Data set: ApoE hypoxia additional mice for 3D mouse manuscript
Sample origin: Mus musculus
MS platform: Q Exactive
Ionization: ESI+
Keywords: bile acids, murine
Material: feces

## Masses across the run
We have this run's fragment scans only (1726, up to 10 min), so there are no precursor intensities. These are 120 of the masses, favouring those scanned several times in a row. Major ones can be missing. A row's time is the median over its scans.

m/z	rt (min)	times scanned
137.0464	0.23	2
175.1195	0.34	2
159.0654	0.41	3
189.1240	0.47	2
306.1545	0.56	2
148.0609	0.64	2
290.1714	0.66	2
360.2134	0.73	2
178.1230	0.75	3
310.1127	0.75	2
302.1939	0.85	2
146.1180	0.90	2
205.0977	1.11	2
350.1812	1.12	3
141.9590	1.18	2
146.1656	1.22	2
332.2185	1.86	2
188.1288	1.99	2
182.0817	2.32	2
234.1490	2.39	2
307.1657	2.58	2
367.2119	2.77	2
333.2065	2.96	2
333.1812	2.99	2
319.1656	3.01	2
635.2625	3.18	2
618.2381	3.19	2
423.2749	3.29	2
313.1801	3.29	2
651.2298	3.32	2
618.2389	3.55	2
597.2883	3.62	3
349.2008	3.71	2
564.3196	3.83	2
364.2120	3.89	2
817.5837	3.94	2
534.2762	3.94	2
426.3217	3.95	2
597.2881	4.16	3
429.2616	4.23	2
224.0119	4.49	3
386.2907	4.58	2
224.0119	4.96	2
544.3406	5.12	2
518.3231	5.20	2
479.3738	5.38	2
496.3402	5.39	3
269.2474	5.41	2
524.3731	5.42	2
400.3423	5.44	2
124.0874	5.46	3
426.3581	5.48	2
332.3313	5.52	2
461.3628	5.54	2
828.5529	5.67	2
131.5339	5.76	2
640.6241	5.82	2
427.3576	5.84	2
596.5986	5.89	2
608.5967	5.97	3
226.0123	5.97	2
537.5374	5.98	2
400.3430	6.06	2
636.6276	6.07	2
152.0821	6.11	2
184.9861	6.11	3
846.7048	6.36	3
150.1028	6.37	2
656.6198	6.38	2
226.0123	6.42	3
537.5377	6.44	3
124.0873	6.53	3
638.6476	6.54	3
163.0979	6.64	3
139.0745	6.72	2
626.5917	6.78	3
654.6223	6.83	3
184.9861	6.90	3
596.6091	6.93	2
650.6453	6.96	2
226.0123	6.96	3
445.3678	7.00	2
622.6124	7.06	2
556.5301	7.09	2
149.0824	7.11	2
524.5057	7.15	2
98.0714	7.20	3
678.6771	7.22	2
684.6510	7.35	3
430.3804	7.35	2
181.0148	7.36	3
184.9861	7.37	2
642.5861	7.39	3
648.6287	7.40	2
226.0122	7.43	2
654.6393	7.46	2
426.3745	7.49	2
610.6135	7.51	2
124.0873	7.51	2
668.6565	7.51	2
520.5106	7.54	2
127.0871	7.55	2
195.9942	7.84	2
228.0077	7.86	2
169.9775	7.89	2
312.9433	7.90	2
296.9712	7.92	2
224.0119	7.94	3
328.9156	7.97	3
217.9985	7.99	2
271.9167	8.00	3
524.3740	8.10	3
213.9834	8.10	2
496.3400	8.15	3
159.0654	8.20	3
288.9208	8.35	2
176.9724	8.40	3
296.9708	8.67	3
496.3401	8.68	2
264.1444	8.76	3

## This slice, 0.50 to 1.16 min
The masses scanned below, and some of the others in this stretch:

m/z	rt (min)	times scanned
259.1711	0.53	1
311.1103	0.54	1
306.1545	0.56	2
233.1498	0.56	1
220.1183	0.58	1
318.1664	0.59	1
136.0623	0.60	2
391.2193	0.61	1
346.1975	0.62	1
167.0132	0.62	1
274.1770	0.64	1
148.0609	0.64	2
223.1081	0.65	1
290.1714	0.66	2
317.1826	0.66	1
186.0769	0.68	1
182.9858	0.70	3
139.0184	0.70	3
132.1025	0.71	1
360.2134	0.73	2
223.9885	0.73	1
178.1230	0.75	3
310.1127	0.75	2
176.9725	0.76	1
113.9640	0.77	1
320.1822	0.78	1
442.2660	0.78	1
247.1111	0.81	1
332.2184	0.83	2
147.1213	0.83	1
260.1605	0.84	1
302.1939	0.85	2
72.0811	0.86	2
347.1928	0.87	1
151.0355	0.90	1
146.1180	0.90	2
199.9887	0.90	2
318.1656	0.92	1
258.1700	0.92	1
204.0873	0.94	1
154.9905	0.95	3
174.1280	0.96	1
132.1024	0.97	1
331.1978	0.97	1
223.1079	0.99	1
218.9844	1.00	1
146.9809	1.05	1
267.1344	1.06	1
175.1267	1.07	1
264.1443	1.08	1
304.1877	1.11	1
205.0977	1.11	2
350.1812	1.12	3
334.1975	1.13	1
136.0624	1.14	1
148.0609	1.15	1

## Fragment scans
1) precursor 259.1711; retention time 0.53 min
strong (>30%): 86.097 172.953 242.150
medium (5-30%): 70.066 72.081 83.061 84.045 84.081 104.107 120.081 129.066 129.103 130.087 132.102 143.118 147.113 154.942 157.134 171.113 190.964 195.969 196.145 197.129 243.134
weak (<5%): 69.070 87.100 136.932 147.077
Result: No annotation.

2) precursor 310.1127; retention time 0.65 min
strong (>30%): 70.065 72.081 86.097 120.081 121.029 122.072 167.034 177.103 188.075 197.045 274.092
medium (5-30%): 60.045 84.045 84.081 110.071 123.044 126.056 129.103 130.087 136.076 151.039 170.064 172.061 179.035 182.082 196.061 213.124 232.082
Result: Tentatively N-acetylneuraminate, CC(=O)NC1C(O)CC(O)(C(=O)O)OC1C(O)C(O)CO or a related isomer (C11H19NO9, [M+H]+).
Possible structures for C11H19NO9 [M+H]+ (probability):
- N-acetylneuraminate, CC(=O)NC1C(O)CC(O)(C(=O)O)OC1C(O)C(O)CO, p=33%
- Aceneuramic acid, CC(=O)NC(C(O)CC(=O)C(=O)O)C(O)C(O)C(O)CO, p=15%
- CC(=O)NC1C(C(=O)O)OC(C(O)C(O)CO)C(O)C1O, p=5%
- CC(=O)NC1C(O)CC2(OC1C(O)C(O)CO)OC2(O)O, p=5%
- CC(=O)NC(C(O)C(O)CO)C1OC(O)(C(=O)O)CC1O, p=5%
- not listed, p=37%
Peak assignments:
- m/z 60.045 C2H6NO+
- m/z 70.065 C4H8N+
- m/z 72.081 C4H10N+
- m/z 84.045 C4H6NO+
- m/z 84.081 C5H10N+
- m/z 86.097 C5H12N+
- m/z 120.081 C8H10N+
- m/z 121.029 C7H5O2+
- m/z 123.044 C7H7O2+
- m/z 126.056 C6H8NO2+
- m/z 130.087 C6H12NO2+
- m/z 136.076 C8H10NO+
- m/z 151.039 C8H7O3+
- m/z 167.034 C8H7O4+
- m/z 172.061 C7H10NO4+
- m/z 179.035 C9H7O4+
- m/z 182.082 C9H12NO3+
- m/z 196.061 C9H10NO4+
- m/z 197.045 C9H9O5+
- m/z 232.082 C9H14NO6+
- m/z 274.092 C11H16NO7+

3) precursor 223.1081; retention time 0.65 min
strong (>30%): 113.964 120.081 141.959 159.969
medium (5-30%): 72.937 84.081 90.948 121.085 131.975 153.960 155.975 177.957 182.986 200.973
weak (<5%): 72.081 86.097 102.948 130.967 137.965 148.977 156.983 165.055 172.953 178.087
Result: [M+H]+ of C11H14N2O3; probably Glycyl-phenylalanine, NCC(=O)NC(Cc1ccccc1)C(=O)O or a near isomer. Some main peaks are unassigned, so the spectrum may be mixed.

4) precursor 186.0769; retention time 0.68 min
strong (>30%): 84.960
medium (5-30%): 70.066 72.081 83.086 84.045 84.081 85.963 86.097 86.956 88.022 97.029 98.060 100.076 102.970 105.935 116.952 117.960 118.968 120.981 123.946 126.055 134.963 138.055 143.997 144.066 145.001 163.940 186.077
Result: Ion formula probably C8H12NO4+. This scan alone may not settle the call. Some main peaks are unassigned, so the spectrum may be mixed.

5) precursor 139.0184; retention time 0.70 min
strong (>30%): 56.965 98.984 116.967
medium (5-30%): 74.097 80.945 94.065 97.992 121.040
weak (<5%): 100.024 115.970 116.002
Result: Probably not a sample metabolite as such: calcium adduct ion, CaC4H7N2O+.

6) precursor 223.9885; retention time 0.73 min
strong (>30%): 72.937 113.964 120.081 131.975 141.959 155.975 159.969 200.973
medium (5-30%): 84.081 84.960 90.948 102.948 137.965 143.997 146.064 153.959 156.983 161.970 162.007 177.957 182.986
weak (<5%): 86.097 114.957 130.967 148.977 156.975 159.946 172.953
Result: Reads as inorganic or metal-containing ion.

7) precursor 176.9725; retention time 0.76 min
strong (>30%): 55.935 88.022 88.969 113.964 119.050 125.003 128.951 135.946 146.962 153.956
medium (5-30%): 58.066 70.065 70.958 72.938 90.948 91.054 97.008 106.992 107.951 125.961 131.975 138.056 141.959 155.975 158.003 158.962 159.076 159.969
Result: Reads as inorganic or metal-containing ion.

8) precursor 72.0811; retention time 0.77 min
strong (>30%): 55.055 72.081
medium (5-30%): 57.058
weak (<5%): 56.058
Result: Ion formula probably C4H10N+.
Peak assignments:
- m/z 55.055 C4H7+
- m/z 72.081 C4H10N+ precursor

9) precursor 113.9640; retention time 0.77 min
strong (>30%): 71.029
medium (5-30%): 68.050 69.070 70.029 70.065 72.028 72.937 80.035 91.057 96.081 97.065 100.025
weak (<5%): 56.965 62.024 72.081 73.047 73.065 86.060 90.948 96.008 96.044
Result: Unassigned.

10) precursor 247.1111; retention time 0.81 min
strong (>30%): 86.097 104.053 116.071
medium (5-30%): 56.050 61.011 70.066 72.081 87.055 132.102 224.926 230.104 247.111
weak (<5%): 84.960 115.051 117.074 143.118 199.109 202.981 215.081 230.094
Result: [M+H]+ of C10H18N2O3S; probably Methionylproline, CSCCC(N)C(=O)N1CCCC1C(=O)O or a near isomer. Likely class: Carboxylic acids and derivatives.
Peak assignments:
- m/z 56.050 C3H6N+
- m/z 61.011 C2H5S+
- m/z 70.066 C4H8N+
- m/z 72.081 C4H10N+
- m/z 86.097 C5H12N+
- m/z 87.055 C3H7N2O+
- m/z 104.053 C4H10NS+
- m/z 116.071 C5H10NO2+
- m/z 132.102 C6H14NO2+
- m/z 199.109 C9H15N2O3+
- m/z 247.111 C10H19N2O3S+ precursor

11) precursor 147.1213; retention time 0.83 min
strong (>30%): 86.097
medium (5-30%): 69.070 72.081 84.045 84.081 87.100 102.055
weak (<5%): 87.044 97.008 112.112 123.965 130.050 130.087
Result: The ion is C7H16NO2+. Likely class: Carboxylic acids and derivatives. What was isolated is the M+1 isotope of that ion.

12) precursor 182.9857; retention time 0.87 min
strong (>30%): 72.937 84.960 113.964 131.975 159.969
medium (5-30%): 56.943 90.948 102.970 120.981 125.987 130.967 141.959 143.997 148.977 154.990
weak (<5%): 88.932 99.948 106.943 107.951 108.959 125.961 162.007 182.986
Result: Reads as inorganic or metal-containing ion.

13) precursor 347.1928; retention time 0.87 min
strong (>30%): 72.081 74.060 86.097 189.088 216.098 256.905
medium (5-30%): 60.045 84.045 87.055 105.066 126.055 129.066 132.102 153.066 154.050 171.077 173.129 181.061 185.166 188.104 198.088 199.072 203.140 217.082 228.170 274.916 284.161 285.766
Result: Likely formula C14H26N4O6 ([M+H]+, ion C14H27N4O6+).
Peak assignments:
- m/z 60.045 C2H6NO+
- m/z 72.081 C4H10N+
- m/z 74.060 C3H8NO+
- m/z 84.045 C4H6NO+
- m/z 86.097 C5H12N+
- m/z 87.055 C3H7N2O+
- m/z 105.066 C3H9N2O2+
- m/z 126.055 C6H8NO2+
- m/z 129.066 C5H9N2O2+
- m/z 132.102 C6H14NO2+
- m/z 153.066 C7H9N2O2+
- m/z 154.050 C7H8NO3+
- m/z 171.077 C7H11N2O3+
- m/z 173.129 C8H17N2O2+
- m/z 181.061 C8H9N2O3+
- m/z 185.166 C10H21N2O+
- m/z 188.104 C7H14N3O3+
- m/z 189.088 C7H13N2O4+
- m/z 198.088 C8H12N3O3+
- m/z 199.072 C8H11N2O4+
- m/z 203.140 C9H19N2O3+
- m/z 216.098 C8H14N3O4+
- m/z 217.082 C8H13N2O5+
- m/z 228.170 C11H22N3O2+
- m/z 284.161 C13H22N3O4+

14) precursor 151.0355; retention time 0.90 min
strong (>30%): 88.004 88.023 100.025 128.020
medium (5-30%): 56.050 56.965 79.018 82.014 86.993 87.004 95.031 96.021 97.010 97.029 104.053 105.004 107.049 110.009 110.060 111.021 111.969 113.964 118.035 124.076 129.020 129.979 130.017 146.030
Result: Small ions: 97.029 C5H5O2+.

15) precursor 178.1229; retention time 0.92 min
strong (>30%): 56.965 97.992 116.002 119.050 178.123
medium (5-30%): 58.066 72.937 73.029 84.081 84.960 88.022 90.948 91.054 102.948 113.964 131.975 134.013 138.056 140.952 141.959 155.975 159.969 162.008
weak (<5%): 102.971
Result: Ion formula probably C11H16NO+. This spectrum alone may not be enough to confirm it. Some main peaks are unassigned, so the spectrum may be mixed.

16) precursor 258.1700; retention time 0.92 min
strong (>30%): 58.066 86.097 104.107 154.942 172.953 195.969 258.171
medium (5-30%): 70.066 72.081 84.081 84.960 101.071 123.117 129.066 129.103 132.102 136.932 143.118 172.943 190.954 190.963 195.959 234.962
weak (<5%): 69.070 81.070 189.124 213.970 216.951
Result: Ion formula probably C13H24NO4+. This spectrum alone may not be enough to confirm it.
Possible structures for C13H23NO4 [M+H]+ (probability):
- 4-oxo-4-(2,2,6,6-tetramethylpiperidin-4-yl)oxybutanoic acid, CC1(C)CC(OC(=O)CCC(=O)O)CC(C)(C)N1, p=28%
- COC(=O)CC(=O)OC1CC(C)(C)NC(C)(C)C1, p=5%
- not listed, p=67%
Peak assignments:
- m/z 58.066 C3H8N+
- m/z 69.070 C5H9+
- m/z 70.066 C4H8N+
- m/z 72.081 C4H10N+
- m/z 81.070 C6H9+
- m/z 84.081 C5H10N+
- m/z 86.097 C5H12N+
- m/z 104.107 C5H14NO+
- m/z 123.117 C9H15+
- m/z 132.102 C6H14NO2+
- m/z 258.171 C13H24NO4+ precursor

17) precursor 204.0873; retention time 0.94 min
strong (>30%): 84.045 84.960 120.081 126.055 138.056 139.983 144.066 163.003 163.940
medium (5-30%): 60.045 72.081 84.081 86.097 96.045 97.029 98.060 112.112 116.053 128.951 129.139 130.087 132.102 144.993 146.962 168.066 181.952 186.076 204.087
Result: Tentatively N-acetylglucosamine, CC(=O)NC1C(O)OC(CO)C(O)C1O or a related isomer (C8H15NO6, [M+H-H2O]+). Likely class: Organooxygen compounds.
Possible structures for C8H15NO6 [M+H-H2O]+ (probability):
- N-acetylglucosamine, CC(=O)NC1C(O)OC(CO)C(O)C1O, p=20%
- N-Acetyl-D-Mannosamine, CC(=O)NC(C=O)C(O)C(O)C(O)CO, p=4%
- CC(=O)NC1C(O)C(O)OC(CO)C1O, p=3%
- not listed, p=73%
Peak assignments:
- m/z 60.045 C2H6NO+
- m/z 72.081 C4H10N+
- m/z 84.045 C4H6NO+
- m/z 84.081 C5H10N+
- m/z 86.097 C5H12N+
- m/z 96.045 C5H6NO+
- m/z 97.029 C5H5O2+
- m/z 98.060 C5H8NO+
- m/z 126.055 C6H8NO2+
- m/z 130.087 C6H12NO2+
- m/z 132.102 C6H14NO2+
- m/z 138.056 C7H8NO2+
- m/z 144.066 C6H10NO3+
- m/z 168.066 C8H10NO3+
- m/z 186.076 C8H12NO4+
- m/z 204.087 C8H14NO5+ precursor

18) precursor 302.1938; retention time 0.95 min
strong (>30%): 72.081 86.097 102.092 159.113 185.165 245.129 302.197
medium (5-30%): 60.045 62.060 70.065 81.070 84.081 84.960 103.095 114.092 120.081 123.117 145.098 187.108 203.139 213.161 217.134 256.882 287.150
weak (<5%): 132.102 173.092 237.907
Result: Ion formula probably C15H28NO5+.
Peak assignments:
- m/z 60.045 C2H6NO+
- m/z 62.060 C2H8NO+
- m/z 70.065 C4H8N+
- m/z 72.081 C4H10N+
- m/z 81.070 C6H9+
- m/z 84.081 C5H10N+
- m/z 86.097 C5H12N+
- m/z 102.092 C5H12NO+
- m/z 114.092 C6H12NO+
- m/z 120.081 C8H10N+
- m/z 123.117 C9H15+
- m/z 302.197 C15H28NO5+ precursor

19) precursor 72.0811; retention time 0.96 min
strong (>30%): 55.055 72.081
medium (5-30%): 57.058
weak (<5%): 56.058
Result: The ion is C4H10N+. May be an in-source fragment.
Peak assignments:
- m/z 55.055 C4H7+
- m/z 72.081 C4H10N+ precursor

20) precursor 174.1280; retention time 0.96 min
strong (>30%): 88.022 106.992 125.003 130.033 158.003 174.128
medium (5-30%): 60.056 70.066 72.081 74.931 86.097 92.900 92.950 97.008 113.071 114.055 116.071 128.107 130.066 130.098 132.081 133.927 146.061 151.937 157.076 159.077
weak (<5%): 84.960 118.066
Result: Ion formula probably C12H16N+. This spectrum alone may not be enough to confirm it. Some main peaks are unassigned, so the spectrum may be mixed.

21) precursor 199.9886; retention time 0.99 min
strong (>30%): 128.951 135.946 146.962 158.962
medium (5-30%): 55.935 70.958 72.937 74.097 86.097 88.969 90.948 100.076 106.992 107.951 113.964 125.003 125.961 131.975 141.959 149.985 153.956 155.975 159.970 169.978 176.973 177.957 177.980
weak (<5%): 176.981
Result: Reads as inorganic or metal-containing ion.

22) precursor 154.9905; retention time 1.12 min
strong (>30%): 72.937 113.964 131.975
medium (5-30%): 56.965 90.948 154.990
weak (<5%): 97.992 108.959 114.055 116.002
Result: Reads as inorganic or metal-containing ion.

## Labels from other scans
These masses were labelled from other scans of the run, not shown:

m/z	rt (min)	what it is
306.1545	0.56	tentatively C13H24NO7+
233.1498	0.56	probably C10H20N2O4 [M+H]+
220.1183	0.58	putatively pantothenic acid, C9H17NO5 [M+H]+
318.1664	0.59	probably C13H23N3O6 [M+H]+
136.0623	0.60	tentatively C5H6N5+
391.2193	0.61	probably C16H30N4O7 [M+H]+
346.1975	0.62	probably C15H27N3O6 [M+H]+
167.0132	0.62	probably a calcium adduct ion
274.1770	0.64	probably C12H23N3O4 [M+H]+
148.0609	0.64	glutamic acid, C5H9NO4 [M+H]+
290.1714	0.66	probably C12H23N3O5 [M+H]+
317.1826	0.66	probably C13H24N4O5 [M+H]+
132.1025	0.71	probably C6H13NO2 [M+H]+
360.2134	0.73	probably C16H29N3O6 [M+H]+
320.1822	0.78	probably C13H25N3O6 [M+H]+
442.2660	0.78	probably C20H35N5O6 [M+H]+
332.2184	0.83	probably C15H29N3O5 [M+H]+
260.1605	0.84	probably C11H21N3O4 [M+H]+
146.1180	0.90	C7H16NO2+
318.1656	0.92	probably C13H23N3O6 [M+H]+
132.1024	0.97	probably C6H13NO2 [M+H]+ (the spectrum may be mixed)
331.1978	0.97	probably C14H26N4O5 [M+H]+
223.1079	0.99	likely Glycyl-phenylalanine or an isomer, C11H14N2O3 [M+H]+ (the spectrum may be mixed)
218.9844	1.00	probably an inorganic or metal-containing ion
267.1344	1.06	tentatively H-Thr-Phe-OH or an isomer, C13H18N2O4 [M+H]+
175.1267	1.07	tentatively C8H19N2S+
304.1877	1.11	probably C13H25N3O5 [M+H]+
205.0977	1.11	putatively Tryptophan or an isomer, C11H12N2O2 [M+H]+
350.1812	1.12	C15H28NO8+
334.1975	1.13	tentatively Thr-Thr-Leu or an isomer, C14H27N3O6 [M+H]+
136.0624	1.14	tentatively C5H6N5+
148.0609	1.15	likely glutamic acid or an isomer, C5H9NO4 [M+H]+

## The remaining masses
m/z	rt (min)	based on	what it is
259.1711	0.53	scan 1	unlabelled
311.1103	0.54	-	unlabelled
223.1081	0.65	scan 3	likely Glycyl-phenylalanine or an isomer, C11H14N2O3 [M+H]+ (the spectrum may be mixed)
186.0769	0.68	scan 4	tentatively C8H12NO4+ (the spectrum may be mixed)
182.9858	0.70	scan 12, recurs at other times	probably an inorganic or metal-containing ion (perhaps background, or a peak's tail)
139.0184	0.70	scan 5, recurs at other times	probably a calcium adduct ion (perhaps background, or a peak's tail)
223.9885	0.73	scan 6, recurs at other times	probably an inorganic or metal-containing ion (perhaps background, or a peak's tail)
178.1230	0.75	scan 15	tentatively C11H16NO+ (the spectrum may be mixed)
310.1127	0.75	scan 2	tentatively N-acetylneuraminate or an isomer, C11H19NO9 [M+H]+
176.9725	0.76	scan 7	probably an inorganic or metal-containing ion
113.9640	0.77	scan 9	unlabelled
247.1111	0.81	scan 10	likely Methionylproline or an isomer, C10H18N2O3S [M+H]+
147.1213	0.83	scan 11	perhaps an isotope peak of C7H16NO2+
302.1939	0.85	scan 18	tentatively C15H28NO5+
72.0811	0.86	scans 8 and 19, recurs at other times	tentatively C4H10N+ (perhaps background, or a peak's tail)
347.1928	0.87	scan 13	probably C14H26N4O6 [M+H]+
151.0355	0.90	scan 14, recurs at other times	unlabelled (perhaps background, or a peak's tail)
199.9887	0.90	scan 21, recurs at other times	probably an inorganic or metal-containing ion (perhaps background, or a peak's tail)
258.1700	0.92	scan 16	tentatively C13H24NO4+
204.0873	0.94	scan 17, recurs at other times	tentatively N-acetylglucosamine or an isomer, C8H15NO6 [M+H-H2O]+ (perhaps background, or a peak's tail)
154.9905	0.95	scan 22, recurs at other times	probably an inorganic or metal-containing ion (perhaps background, or a peak's tail)
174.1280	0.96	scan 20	tentatively C12H16N+ (the spectrum may be mixed)
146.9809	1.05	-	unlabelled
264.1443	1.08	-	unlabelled